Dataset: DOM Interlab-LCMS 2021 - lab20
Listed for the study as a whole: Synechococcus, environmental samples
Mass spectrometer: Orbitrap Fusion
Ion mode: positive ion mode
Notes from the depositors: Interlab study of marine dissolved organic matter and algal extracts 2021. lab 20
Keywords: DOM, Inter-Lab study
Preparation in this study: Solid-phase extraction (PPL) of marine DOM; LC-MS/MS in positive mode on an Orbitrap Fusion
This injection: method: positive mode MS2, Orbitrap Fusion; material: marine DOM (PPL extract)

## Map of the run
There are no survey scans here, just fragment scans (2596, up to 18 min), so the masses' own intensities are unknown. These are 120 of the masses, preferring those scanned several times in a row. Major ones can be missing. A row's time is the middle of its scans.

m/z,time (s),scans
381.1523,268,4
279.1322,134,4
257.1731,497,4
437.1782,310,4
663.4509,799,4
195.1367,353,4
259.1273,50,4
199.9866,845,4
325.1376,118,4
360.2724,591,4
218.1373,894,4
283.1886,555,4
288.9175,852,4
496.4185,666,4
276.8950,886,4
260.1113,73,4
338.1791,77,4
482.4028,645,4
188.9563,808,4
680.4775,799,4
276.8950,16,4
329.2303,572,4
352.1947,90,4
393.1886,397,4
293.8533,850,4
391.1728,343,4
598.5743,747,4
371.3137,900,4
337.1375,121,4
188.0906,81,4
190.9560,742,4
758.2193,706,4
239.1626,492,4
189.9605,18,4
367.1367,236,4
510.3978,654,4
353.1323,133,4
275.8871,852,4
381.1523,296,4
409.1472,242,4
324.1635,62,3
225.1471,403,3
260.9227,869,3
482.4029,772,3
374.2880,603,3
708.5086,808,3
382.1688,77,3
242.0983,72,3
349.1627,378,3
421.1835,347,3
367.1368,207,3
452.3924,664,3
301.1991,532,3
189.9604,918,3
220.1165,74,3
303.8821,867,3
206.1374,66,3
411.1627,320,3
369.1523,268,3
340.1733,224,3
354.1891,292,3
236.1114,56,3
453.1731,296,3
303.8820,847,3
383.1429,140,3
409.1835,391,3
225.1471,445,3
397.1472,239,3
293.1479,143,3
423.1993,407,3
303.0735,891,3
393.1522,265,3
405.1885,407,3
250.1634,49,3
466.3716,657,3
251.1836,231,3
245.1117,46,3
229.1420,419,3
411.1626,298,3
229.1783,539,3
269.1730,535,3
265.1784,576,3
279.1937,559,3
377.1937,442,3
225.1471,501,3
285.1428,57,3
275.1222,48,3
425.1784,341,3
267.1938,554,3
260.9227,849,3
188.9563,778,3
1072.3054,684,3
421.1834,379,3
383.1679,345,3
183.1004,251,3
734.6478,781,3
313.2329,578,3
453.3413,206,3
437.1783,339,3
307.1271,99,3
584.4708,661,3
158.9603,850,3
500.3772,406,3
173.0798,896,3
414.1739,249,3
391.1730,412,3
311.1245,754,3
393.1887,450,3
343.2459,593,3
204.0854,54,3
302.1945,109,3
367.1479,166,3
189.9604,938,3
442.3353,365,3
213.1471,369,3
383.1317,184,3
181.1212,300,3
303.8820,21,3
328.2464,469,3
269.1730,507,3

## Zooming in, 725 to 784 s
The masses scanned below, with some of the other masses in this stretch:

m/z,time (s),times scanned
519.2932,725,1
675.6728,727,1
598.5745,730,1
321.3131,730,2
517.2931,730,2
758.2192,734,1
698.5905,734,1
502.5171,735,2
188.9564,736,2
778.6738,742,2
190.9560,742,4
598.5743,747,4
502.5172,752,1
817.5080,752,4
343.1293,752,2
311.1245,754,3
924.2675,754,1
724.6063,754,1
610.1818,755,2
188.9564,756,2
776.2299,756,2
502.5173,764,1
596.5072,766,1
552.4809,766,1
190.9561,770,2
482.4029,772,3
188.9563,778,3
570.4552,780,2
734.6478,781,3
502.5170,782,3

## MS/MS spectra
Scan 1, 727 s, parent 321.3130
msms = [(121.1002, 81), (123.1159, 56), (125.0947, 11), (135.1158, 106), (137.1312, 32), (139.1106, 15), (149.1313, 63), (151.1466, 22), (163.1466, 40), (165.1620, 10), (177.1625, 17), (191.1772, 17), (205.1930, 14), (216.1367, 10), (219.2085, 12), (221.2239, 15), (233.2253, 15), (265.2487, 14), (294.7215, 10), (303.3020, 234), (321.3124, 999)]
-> Peaks explained: 303.3020 C22H39+, 135.1158 C10H15+. Composition C22H41O+; not identified further. Confidence 0.99.

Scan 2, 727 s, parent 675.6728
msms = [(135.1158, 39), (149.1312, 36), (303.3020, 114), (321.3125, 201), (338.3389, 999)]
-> Assigned ions: 338.3389 C22H44NO+, 321.3125 C22H41O+. Composition C44H87N2O2+; not identified further. Confidence 0.98.

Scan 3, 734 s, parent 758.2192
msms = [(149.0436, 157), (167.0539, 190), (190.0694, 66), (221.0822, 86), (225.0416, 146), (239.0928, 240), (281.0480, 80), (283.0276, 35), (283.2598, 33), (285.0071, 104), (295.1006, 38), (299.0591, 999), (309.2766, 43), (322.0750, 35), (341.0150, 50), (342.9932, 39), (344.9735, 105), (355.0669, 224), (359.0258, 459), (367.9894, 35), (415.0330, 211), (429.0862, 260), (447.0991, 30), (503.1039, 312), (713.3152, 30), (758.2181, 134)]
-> Reads as siloxane background ion. Confidence 0.95.

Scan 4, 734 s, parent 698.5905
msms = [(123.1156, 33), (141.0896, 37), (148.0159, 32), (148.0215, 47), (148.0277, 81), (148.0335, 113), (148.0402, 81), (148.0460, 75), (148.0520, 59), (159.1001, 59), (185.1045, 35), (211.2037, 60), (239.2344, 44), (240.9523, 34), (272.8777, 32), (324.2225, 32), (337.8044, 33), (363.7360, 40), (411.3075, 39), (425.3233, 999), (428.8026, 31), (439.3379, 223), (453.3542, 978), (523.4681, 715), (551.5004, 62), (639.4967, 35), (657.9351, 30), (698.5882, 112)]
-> Fragments: 453.3542 C27H49O5+, 425.3233 C25H45O5+. Best formula C41H76O7 as [M+NH4]+; not identified further.

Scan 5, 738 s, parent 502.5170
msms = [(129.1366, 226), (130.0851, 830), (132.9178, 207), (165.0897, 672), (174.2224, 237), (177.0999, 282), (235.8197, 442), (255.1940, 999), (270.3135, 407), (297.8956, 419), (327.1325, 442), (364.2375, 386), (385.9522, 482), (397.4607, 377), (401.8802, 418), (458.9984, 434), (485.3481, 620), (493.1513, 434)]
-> Small ions: 165.0897 C10H13O2+, 130.0851 C6H12NO2+.

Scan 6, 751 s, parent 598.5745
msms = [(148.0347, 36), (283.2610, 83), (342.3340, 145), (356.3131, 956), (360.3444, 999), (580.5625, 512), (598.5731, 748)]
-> Fragments: 360.3444 C21H46NO3+, 356.3131 C21H42NO3+. Ion C37H76NO4+, likely [M+H]+ of C37H75NO4; structure open. Confidence 0.96. Class: Fatty Acyls.
Possible structures for C37H75NO4 [M+H]+ (probability):
  CCCCCCCCCCCCCCCCOCC(O)CN(CCO)C(=O)CCCCCCCCCCCCCCC 0.41
  not listed 0.59

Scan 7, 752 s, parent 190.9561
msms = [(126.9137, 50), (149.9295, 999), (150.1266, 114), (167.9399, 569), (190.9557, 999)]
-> Reads as inorganic or metal-containing ion. Confidence 0.80.

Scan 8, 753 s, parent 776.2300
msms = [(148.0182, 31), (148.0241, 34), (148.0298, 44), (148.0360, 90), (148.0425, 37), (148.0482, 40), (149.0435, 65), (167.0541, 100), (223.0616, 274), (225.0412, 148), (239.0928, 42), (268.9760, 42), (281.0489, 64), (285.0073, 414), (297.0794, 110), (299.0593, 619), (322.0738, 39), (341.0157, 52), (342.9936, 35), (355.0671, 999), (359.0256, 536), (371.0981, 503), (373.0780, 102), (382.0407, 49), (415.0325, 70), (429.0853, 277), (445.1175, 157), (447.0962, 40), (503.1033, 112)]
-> Reads as siloxane background ion. Confidence 0.95.

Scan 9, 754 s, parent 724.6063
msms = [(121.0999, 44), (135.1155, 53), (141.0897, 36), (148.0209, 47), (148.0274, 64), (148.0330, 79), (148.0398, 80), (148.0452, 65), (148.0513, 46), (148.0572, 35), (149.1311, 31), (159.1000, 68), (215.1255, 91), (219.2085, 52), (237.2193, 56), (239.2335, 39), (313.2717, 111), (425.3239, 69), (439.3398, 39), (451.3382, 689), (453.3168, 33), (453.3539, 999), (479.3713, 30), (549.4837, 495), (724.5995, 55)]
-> Small ions: 159.1000 C8H15O3+, 135.1155 C10H15+.

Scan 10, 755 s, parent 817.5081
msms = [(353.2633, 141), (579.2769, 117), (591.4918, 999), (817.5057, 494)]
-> Assigned product ions: 579.2769 C25H48NaO11S+, 353.2633 C19H38NaO4+. A weak lead: SQDG 32:0, C41H78O12S, [M+Na]+. Confidence 0.62.

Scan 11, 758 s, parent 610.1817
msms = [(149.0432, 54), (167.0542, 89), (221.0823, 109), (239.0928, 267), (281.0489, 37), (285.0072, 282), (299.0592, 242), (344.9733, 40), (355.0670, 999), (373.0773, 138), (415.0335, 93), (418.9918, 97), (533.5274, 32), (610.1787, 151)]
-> Reads as siloxane background ion. Confidence 0.95.

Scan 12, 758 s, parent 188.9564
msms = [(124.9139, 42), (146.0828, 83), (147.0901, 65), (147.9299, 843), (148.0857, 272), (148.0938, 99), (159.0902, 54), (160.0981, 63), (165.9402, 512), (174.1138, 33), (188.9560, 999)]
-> Unknown.

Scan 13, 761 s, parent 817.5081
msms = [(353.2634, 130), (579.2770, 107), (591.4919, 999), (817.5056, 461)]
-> A weak lead: SQDG 32:0, C41H78O12S, [M+Na]+. Confidence 0.62.

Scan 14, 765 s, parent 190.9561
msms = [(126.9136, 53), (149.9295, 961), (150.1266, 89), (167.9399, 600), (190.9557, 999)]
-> Reads as inorganic or metal-containing ion. Confidence 0.80.

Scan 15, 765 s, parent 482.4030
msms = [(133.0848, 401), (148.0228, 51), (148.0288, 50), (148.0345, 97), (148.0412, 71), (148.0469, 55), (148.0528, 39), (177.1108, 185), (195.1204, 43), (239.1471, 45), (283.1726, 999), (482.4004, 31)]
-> Fragment formulas: 283.1726 C12H27O7+, 239.1471 C10H23O6+, 195.1204 C8H19O5+. Ion C25H56NO7+, likely [M+NH4]+ of C25H52O7; structure open. Confidence 0.85.
Possible structures for C25H52O7 [M+NH4]+ (probability):
  CCCCCCCCCCCCCOCCOCCOCCOCCOCCOCCO 0.24
  CCCCCCCCCCCC(C)OCCOCCOCCOCCOCCOCCO (in silico) 0.08
  not listed 0.68

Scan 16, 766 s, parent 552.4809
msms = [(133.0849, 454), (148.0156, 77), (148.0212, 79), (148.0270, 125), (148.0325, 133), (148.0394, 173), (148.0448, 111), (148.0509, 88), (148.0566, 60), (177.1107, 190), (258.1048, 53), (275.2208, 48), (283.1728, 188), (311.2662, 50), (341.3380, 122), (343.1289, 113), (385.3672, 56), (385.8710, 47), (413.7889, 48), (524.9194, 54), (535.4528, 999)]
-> Neutral losses: NH3 to 535.4528. Small ions: 133.0849 C6H13O3+.

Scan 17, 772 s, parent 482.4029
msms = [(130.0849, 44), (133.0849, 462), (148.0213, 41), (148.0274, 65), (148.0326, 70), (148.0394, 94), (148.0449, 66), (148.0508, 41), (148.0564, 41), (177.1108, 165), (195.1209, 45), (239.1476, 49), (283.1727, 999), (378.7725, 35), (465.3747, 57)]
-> Fragments: 465.3747 C25H53O7+, 283.1727 C12H27O7+, 239.1476 C10H23O6+. Ion C25H56NO7+, likely [M+NH4]+ of C25H52O7; structure open. Confidence 0.86.
Possible structures for C25H52O7 [M+NH4]+ (probability):
  CCCCCCCCCCCCCOCCOCCOCCOCCOCCOCCO 0.24
  CCCCCCCCCCCC(C)OCCOCCOCCOCCOCCOCCO (in silico) 0.08
  not listed 0.68

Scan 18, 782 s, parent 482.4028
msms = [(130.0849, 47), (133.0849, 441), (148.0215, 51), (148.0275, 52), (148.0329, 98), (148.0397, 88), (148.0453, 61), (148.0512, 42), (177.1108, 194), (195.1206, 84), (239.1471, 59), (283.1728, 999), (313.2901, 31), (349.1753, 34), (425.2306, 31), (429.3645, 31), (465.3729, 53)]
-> Fragment formulas: 283.1728 C12H27O7+, 239.1471 C10H23O6+, 195.1206 C8H19O5+. Ion C25H56NO7+, likely [M+NH4]+ of C25H52O7; structure open. Confidence 0.86.
Possible structures for C25H52O7 [M+NH4]+ (probability):
  CCCCCCCCCCCCCOCCOCCOCCOCCOCCOCCO 0.24
  CCCCCCCCCCCC(C)OCCOCCOCCOCCOCCOCCO (in silico) 0.08
  not listed 0.68

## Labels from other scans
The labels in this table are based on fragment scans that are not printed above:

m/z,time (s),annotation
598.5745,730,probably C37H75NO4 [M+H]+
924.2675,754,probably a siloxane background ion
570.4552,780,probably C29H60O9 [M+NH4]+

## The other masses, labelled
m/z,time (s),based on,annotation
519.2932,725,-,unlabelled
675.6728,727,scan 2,C44H87N2O2+
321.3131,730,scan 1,C22H41O+
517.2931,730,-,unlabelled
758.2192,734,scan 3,probably a siloxane background ion
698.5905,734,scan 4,probably C41H76O7 [M+NH4]+
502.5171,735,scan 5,unlabelled
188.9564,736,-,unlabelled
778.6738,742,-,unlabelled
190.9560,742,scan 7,probably an inorganic or metal-containing ion
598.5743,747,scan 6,probably C37H75NO4 [M+H]+
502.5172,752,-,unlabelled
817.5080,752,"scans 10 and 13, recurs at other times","tentatively SQDG 32:0, C41H78O12S [M+Na]+ (perhaps background, or a peak's tail)"
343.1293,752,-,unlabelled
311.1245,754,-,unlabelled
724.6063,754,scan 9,unlabelled
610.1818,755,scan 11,probably a siloxane background ion
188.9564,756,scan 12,unlabelled
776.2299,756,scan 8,probably a siloxane background ion
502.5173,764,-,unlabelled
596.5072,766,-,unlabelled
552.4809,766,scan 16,unlabelled
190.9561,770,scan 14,probably an inorganic or metal-containing ion
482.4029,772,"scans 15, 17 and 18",probably C25H52O7 [M+NH4]+
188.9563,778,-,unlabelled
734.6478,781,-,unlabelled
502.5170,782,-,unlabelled